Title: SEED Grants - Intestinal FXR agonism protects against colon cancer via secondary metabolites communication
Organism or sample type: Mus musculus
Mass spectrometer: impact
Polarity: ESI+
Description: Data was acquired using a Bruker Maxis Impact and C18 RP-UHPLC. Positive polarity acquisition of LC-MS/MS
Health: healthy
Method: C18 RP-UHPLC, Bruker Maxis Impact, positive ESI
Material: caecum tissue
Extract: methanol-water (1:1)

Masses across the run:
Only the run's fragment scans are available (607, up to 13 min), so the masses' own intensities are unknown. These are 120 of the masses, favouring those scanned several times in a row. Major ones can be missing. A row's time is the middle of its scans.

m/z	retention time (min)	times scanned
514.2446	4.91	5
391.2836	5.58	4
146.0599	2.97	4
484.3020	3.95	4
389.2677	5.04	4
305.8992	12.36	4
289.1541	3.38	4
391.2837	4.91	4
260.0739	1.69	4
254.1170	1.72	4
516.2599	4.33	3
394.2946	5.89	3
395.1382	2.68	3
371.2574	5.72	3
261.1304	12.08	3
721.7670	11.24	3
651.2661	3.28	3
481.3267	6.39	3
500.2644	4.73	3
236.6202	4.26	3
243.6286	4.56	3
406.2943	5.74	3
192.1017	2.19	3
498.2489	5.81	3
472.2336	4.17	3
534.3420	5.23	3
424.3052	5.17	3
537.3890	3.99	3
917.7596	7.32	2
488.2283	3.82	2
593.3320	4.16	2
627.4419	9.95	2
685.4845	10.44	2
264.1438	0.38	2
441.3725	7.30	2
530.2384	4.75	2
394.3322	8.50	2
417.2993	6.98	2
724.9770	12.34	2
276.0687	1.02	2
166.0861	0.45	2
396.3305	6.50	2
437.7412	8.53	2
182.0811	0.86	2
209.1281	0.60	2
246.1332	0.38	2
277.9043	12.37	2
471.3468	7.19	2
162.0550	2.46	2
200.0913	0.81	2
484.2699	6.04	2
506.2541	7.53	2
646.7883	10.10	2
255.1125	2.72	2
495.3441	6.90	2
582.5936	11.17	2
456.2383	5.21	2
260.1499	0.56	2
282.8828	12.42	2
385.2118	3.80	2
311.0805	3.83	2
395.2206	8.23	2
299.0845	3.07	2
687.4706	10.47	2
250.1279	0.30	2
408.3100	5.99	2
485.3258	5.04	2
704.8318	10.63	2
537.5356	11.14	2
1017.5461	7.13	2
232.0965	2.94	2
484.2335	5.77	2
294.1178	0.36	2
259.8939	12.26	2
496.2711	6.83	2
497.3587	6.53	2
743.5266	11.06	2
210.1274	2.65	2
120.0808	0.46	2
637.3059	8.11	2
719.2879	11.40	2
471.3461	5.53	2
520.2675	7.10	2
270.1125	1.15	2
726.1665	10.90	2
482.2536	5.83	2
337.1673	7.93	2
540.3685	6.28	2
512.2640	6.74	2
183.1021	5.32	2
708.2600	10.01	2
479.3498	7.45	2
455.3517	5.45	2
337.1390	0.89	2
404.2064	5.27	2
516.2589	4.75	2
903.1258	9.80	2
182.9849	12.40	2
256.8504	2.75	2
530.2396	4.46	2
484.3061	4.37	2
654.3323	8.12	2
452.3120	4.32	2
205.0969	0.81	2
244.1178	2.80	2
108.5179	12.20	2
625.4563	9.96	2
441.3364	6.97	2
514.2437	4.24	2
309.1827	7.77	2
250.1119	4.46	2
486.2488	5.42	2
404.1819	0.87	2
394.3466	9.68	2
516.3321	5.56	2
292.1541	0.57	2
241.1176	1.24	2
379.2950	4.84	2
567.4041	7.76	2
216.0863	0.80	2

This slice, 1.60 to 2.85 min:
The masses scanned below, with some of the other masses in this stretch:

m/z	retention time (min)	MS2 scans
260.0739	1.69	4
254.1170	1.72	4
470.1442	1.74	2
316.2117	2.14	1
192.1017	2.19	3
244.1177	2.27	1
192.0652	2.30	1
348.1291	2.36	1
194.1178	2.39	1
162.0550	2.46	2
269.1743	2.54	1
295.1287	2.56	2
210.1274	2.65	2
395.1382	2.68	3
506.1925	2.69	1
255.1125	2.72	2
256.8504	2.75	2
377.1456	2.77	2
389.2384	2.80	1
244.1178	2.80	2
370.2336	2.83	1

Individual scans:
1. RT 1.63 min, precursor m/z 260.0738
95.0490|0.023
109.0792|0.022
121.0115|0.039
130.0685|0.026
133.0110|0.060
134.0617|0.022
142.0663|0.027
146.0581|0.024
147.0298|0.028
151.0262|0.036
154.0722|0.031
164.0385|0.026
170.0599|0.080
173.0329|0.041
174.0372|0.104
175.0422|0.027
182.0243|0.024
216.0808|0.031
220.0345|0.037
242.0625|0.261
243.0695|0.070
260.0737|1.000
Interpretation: Ion formula probably C14H14NO2S+.
Fragment ions: 95.0490: C6H7O+; 121.0115: C7H5S+; 133.0110: C8H5S+; 170.0599: C11H8NO+; 174.0372: C10H8NS+; 242.0625: C14H12NOS+; 260.0737: C14H14NO2S+ (precursor)

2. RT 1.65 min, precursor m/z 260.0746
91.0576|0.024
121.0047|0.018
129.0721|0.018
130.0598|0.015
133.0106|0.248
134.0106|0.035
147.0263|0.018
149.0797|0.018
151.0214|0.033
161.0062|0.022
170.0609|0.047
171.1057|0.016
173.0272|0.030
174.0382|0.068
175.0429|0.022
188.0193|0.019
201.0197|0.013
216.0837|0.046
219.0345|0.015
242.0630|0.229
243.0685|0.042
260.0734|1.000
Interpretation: Ion formula probably C14H14NO2S+. A better scan would help confirm this.
Fragment ions: 133.0106: C8H5S+; 147.0263: C9H7S+; 151.0214: C8H7OS+; 161.0062: C9H5OS+; 216.0837: C13H14NS+; 242.0630: C14H12NOS+; 260.0734: C14H14NO2S+ (precursor)

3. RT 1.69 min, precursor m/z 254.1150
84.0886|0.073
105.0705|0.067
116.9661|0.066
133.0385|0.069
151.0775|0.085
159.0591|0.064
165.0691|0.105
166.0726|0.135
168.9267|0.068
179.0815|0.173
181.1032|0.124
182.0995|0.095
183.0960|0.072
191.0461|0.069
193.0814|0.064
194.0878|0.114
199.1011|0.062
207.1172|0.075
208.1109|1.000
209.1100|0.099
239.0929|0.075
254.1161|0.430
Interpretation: Ion formula probably C14H17NNaO2+.

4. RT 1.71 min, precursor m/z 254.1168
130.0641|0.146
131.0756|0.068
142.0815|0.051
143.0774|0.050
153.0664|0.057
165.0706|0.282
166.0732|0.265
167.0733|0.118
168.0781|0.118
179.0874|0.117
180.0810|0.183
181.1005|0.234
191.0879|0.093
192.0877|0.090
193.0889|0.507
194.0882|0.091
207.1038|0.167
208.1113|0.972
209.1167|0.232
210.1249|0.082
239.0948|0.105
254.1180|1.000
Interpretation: Likely formula C16H15NO2 ([M+H]+, ion C16H16NO2+). A better scan would help confirm this.
Fragment ions: 130.0641: C9H8N+; 165.0706: C13H9+; 167.0733: C12H9N+•; 180.0810: C13H10N+; 181.1005: C14H13+; 193.0889: C14H11N+•; 207.1038: C15H13N+•; 208.1113: C15H14N+; 239.0948: C15H13NO2+•; 254.1180: C16H16NO2+ (precursor)

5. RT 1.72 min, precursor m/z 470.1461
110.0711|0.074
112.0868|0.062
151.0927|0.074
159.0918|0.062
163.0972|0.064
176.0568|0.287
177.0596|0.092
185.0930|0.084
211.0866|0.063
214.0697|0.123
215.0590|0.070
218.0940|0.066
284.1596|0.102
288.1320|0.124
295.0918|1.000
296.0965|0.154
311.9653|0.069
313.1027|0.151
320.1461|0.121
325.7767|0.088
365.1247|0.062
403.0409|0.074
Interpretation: Small ions: 159.0918 C10H11N2+, 110.0711 C5H8N3+. Formula: undetermined. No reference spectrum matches.

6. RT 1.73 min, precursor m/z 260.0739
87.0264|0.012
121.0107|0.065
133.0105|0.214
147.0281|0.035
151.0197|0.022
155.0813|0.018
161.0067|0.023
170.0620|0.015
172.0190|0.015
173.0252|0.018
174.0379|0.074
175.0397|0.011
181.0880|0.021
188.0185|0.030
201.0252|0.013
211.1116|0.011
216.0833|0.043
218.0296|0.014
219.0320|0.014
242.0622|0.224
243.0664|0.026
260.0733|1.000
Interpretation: Ion formula probably C14H14NO2S+. A better scan would help confirm this.
Fragment ions: 87.0264: C4H7S+; 121.0107: C7H5S+; 133.0105: C8H5S+; 174.0379: C10H8NS+; 216.0833: C13H14NS+; 242.0622: C14H12NOS+; 260.0733: C14H14NO2S+ (precursor)

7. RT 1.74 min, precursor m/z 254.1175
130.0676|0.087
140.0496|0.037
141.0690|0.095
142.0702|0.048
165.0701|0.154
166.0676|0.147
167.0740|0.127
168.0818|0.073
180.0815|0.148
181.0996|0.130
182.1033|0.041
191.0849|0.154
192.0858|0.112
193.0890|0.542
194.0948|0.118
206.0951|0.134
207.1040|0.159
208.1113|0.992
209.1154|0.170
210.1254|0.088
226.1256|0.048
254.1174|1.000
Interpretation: Likely formula C16H15NO2 ([M+H]+, ion C16H16NO2+). A better scan would help confirm this.
Fragment ions: 141.0690: C11H9+; 165.0701: C13H9+; 180.0815: C13H10N+; 191.0849: C15H11+; 193.0890: C14H11N+•; 206.0951: C15H12N+; 207.1040: C15H13N+•; 208.1113: C15H14N+; 254.1174: C16H16NO2+ (precursor)

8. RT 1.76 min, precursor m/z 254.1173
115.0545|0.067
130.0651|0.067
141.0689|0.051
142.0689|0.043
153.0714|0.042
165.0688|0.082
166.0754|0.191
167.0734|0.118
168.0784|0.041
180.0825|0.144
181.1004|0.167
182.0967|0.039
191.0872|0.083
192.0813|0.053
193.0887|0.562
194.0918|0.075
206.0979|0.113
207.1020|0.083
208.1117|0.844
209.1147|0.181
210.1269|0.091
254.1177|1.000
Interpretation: Likely formula C16H15NO2 ([M+H]+, ion C16H16NO2+).
Fragment ions: 115.0545: C9H7+; 130.0651: C9H8N+; 141.0689: C11H9+; 165.0688: C13H9+; 167.0734: C12H9N+•; 181.1004: C14H13+; 182.0967: C13H12N+; 192.0813: C14H10N+; 193.0887: C14H11N+•; 208.1117: C15H14N+; 210.1269: C15H16N+; 254.1177: C16H16NO2+ (precursor)

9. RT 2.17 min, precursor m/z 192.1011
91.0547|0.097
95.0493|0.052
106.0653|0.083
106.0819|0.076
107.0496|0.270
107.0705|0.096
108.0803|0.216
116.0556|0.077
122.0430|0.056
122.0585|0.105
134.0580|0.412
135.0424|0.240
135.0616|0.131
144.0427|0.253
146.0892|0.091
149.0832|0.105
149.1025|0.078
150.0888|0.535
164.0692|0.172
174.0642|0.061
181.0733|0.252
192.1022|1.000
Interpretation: Ion formula C11H14NO2+; adduct and structure open. A better scan would help confirm this. Much of the strong signal is not assigned to this ion.

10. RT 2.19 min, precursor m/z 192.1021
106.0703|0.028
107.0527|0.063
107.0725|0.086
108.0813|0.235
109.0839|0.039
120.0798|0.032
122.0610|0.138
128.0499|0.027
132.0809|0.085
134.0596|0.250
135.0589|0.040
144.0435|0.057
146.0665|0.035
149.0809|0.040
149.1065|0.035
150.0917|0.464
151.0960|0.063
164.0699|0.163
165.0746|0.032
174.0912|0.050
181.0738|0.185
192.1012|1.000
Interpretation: Ion formula C11H14NO2+; adduct and structure open.
Fragment ions: 107.0725: C7H9N+•; 108.0813: C7H10N+; 120.0798: C8H10N+; 128.0499: C9H6N+; 132.0809: C9H10N+; 134.0596: C8H8NO+; 144.0435: C9H6NO+; 150.0917: C9H12NO+; 164.0699: C9H10NO2+; 174.0912: C11H12NO+; 192.1012: C11H14NO2+ (precursor)

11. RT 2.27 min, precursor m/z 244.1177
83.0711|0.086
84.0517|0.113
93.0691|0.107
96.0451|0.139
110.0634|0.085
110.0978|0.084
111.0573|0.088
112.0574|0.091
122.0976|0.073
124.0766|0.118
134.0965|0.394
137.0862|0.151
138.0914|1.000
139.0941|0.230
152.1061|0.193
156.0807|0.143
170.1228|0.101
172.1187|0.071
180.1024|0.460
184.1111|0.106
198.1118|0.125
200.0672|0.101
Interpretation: Ion formula C11H18NO5+; adduct and structure open.
Fragment ions: 93.0691: C7H9+; 96.0451: C5H6NO+; 134.0965: C9H12N+; 138.0914: C8H12NO+; 152.1061: C9H14NO+; 180.1024: C10H14NO2+; 198.1118: C10H16NO3+; 200.0672: C9H12O5+•

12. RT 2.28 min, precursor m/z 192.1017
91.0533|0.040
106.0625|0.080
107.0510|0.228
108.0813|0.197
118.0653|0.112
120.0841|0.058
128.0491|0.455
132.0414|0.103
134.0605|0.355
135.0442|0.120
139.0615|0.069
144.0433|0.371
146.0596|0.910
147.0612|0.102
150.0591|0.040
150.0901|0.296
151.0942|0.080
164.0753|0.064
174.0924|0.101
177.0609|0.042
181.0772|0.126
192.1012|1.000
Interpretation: Ion formula C11H14NO2+; adduct and structure open. A better scan would help confirm this.
Fragment ions: 91.0533: C7H7+; 108.0813: C7H10N+; 118.0653: C8H8N+; 128.0491: C9H6N+; 134.0605: C8H8NO+; 135.0442: C8H7O2+; 144.0433: C9H6NO+; 146.0596: C9H8NO+; 192.1012: C11H14NO2+ (precursor)

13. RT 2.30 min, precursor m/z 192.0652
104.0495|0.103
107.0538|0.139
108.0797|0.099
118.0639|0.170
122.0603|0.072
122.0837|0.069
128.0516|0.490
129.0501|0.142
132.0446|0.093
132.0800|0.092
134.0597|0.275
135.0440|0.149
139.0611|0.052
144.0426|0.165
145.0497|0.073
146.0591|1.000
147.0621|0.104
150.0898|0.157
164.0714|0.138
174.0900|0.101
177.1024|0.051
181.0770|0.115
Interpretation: Ion formula C10H10NO3+; adduct and structure open.
Fragment ions: 104.0495: C7H6N+; 108.0797: C7H10N+; 122.0603: C7H8NO+; 132.0446: C8H6NO+; 134.0597: C8H8NO+; 135.0440: C8H7O2+; 146.0591: C9H8NO+; 164.0714: C9H10NO2+
Chance of each structure for C10H9NO3 [M+H]+: (2-oxo-2,3-dihydro-1H-indol-3-yl)acetic acid, O=C(O)CC1C(O)=Nc2ccccc21, p=0.11; 2-oxo-1,2,3,4-tetrahydroquinoline-4-carboxylic acid, O=C(O)C1CC(O)=Nc2ccccc21, p=0.03; something else, p=0.86

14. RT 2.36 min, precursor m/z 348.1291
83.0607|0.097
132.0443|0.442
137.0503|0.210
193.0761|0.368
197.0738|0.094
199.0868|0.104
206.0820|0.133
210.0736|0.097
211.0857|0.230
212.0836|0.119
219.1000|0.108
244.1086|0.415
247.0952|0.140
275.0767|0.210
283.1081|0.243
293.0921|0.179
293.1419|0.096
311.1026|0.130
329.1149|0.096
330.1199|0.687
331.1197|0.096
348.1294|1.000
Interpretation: Mass differences fit H2O to 330.1199. Small ions: 83.0607 C4H7N2+. Tentative formulas, best first: C15H18N5O5+ 0.26. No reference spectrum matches.

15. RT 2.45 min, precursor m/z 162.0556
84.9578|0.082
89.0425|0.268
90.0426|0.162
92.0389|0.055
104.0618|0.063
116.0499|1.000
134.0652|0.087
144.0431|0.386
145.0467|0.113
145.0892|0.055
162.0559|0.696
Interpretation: Likely formula C9H7NO2 ([M+H]+, ion C9H8NO2+). A better scan would help confirm this.
Fragment ions: 116.0499: C8H6N+; 162.0559: C9H8NO2+ (precursor)
Chance of each structure for C9H7NO2 [M+H]+: 2,4-Quinolinediol, Oc1cc(O)c2ccccc2n1, p=0.19; 2,8-Quinolinediol, O=c1ccc2cccc(O)c2[nH]1, p=0.05; quinoline-2,6-diol, Oc1ccc2nc(O)ccc2c1, p=0.04; 7-hydroxy-1H-quinolin-2-one, O=c1ccc2ccc(O)cc2[nH]1, p=0.03; something else, p=0.69

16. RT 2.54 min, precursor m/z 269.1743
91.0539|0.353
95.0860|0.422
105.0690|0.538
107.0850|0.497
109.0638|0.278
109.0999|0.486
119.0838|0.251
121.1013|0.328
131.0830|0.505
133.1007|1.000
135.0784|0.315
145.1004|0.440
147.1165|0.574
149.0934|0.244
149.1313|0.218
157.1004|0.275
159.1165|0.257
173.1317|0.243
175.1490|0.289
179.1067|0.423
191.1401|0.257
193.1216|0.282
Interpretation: Ion formula C15H25O4+; adduct and structure open.
Fragment ions: 91.0539: C7H7+; 95.0860: C7H11+; 105.0690: C8H9+; 107.0850: C8H11+; 109.0638: C7H9O+; 121.1013: C9H13+; 133.1007: C10H13+; 145.1004: C11H13+; 147.1165: C11H15+; 149.1313: C11H17+; 157.1004: C12H13+; 159.1165: C12H15+; 173.1317: C13H17+; 179.1067: C11H15O2+; 193.1216: C12H17O2+
Chance of each structure for C15H24O4 [M+H]+: Deoxydihydro-artemisinin, CC1CCC2C(C)C(O)OC3OC4(C)CCC1C32O4, p=0.06; CC1CCC2C(C)COC3OC4(C)CCC1C32OO4, p=0.04; something else, p=0.90

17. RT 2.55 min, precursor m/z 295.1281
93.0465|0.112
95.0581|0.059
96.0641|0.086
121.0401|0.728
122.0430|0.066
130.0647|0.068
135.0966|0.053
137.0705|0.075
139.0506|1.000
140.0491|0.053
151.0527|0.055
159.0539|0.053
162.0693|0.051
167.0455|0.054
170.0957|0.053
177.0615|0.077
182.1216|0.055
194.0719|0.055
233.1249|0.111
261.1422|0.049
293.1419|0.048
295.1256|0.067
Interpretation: Ion formula probably C14H19N2O5+.
Fragment ions: 121.0401: C6H5N2O+; 130.0647: C9H8N+; 137.0705: C7H9N2O+; 139.0506: C6H7N2O2+; 140.0491: C10H6N+; 167.0455: C7H7N2O3+; 170.0957: C12H12N+; 295.1256: C14H19N2O5+ (precursor)

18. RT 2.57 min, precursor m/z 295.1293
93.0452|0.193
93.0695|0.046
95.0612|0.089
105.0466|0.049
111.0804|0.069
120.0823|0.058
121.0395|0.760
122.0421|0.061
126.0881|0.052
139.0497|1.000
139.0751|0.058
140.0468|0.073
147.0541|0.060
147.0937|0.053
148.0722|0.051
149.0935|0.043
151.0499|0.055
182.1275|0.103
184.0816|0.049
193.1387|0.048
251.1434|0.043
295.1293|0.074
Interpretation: Likely formula C14H18N2O5 ([M+H]+, ion C14H19N2O5+). A better scan would help confirm this.
Fragment ions: 93.0452: C5H5N2+; 93.0695: C7H9+; 95.0612: C5H7N2+; 111.0804: C7H11O+; 121.0395: C6H5N2O+; 139.0497: C6H7N2O2+; 139.0751: C8H11O2+; 147.0541: C8H7N2O+; 151.0499: C7H7N2O2+; 295.1293: C14H19N2O5+ (precursor)

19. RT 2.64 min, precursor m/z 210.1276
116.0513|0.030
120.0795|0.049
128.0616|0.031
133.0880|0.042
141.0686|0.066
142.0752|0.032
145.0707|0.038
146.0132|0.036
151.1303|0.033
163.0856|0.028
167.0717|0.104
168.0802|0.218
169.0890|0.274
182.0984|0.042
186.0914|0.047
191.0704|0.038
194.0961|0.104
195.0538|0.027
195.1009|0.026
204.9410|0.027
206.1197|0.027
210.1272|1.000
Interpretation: [M+H]+ of C15H15N; best candidate, uncertain: Centanafadine, c1ccc2cc(C34CNCC3C4)ccc2c1.
Fragment ions: 128.0616: C10H8+•; 168.0802: C12H10N+; 169.0890: C12H11N+•; 194.0961: C14H12N+; 210.1272: C15H16N+ (precursor)
Chance of each structure for C15H15N [M+H]+: Centanafadine, c1ccc2cc(C34CNCC3C4)ccc2c1, p=0.58; something else, p=0.42

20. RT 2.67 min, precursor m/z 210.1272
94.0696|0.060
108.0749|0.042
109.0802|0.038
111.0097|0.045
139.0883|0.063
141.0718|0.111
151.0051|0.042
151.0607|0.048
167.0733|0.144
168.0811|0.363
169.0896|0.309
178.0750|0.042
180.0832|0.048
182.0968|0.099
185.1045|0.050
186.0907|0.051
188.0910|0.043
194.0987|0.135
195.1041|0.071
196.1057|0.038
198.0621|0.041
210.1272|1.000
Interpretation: [M+H]+ of C15H15N; a weak lead is Centanafadine, c1ccc2cc(C34CNCC3C4)ccc2c1 or something close to it.

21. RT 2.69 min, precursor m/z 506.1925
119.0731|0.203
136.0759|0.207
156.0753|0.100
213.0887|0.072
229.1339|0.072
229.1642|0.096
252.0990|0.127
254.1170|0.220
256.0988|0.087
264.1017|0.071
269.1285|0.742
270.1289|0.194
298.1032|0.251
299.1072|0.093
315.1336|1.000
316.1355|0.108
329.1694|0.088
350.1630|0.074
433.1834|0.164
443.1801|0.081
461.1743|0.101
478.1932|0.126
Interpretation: Likely formula C27H27N3O7 ([M+H]+, ion C27H28N3O7+). Class: Carboxylic acids and derivatives.
Fragment ions: 119.0731: C8H9N+•; 136.0759: C8H10NO+; 229.1339: C14H17N2O+; 252.0990: C13H16O5+•; 254.1170: C16H16NO2+; 264.1017: C17H14NO2+; 269.1285: C16H17N2O2+; 298.1032: C12H16N3O6+; 315.1336: C17H19N2O4+; 350.1630: C24H20N3+
Chance of each structure for C27H27N3O7 [M+H]+: NC1Cc2ccc(O)c(c2)Oc2ccc(cc2)CC(C(=O)O)NC(=O)C(Cc2ccc(O)cc2)NC1=O (in silico), p=0.14; NC1Cc2ccc(cc2)Oc2cc(ccc2O)CC(C(=O)O)N=C(O)C(Cc2ccc(O)cc2)N=C1O (in silico), p=0.03; something else, p=0.83

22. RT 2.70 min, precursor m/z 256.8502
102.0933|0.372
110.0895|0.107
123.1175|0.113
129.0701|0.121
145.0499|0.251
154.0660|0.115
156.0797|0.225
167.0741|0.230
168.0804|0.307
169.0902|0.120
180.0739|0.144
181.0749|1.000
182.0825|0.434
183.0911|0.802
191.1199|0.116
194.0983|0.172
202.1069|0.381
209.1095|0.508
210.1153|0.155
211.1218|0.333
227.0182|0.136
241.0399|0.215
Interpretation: Formula: undetermined. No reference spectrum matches.

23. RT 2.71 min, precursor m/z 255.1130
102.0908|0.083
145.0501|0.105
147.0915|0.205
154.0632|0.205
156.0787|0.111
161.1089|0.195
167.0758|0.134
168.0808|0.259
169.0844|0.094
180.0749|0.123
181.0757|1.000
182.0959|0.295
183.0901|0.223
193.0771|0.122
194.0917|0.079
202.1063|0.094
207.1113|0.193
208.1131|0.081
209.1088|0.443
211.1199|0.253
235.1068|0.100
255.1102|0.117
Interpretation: Ion formula C15H15N2O2+; adduct and structure open. A better scan would help confirm this.

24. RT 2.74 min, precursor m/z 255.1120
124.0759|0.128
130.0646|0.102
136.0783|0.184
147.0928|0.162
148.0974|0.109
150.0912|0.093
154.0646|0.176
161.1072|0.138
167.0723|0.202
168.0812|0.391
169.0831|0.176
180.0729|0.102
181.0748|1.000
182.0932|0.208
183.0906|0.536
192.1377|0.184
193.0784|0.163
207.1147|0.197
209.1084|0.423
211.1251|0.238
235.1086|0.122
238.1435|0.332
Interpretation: Ion formula C15H15N2O2+; adduct and structure open. A better scan would help confirm this.

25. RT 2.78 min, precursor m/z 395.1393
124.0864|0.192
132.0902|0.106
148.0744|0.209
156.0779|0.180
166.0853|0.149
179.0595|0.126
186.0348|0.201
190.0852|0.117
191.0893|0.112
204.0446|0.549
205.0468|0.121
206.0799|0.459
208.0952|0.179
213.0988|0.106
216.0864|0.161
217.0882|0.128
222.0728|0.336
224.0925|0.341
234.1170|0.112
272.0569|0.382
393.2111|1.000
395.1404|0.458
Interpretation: Likely formula C17H22N4O5S ([M+H]+, ion C17H23N4O5S+). A better scan would help confirm this.
Fragment ions: 124.0864: C6H10N3+; 148.0744: C7H8N4+•; 166.0853: C9H12NO2+; 186.0348: C8H10O3S+•; 190.0852: C11H12NO2+; 191.0893: C12H15S+; 206.0799: C11H12NO3+; 208.0952: C9H12N4O2+•; 213.0988: C8H13N4O3+; 216.0864: C9H14NO5+; 224.0925: C11H14NO4+; 234.1170: C13H18N2S+•; 395.1404: C17H23N4O5S+ (precursor)
Chance of each structure for C17H22N4O5S [M+H]+: Cc1cc(C)nc(NS(=O)(=O)c2ccc(NC3CC(O)C(CO)O3)cc2)n1 (in silico), p=0.12; something else, p=0.88

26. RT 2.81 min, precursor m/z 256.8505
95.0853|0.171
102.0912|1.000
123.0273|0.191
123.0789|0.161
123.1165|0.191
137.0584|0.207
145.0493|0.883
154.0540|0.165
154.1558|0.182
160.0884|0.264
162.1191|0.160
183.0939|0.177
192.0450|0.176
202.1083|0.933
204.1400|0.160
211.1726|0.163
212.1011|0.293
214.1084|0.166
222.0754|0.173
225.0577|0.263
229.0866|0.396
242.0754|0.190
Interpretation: Formula: undetermined. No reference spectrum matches.

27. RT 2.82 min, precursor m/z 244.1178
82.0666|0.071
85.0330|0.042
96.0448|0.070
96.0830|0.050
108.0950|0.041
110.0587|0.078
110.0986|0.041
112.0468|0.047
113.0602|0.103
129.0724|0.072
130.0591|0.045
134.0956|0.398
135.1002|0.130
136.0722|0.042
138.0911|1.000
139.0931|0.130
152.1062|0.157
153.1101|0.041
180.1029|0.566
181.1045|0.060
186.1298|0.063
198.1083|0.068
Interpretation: Ion formula C11H18NO5+; adduct and structure open. A better scan would help confirm this.
Fragment ions: 96.0448: C5H6NO+; 113.0602: C6H9O2+; 134.0956: C9H12N+; 138.0911: C8H12NO+; 152.1062: C9H14NO+

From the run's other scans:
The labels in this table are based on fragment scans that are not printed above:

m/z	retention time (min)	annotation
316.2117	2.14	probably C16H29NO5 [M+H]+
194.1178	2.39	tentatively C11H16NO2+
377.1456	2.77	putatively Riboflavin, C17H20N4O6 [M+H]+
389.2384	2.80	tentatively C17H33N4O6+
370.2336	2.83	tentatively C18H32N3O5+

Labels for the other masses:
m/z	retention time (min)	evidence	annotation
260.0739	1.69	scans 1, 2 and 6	tentatively C14H14NO2S+
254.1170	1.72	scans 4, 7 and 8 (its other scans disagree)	probably C16H15NO2 [M+H]+
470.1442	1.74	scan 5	unlabelled
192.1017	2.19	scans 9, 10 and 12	probably C11H14NO2+ (the spectrum may be mixed)
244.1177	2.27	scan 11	C11H18NO5+
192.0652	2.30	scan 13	C10H10NO3+
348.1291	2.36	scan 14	unlabelled
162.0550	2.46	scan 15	probably C9H7NO2 [M+H]+
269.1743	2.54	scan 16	C15H25O4+
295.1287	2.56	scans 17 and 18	probably C14H18N2O5 [M+H]+
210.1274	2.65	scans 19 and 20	tentatively Centanafadine, C15H15N [M+H]+
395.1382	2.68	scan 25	probably C17H22N4O5S [M+H]+
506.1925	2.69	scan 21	probably C27H27N3O7 [M+H]+
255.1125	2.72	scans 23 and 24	probably C15H15N2O2+
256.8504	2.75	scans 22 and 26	unlabelled
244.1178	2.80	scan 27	probably C11H18NO5+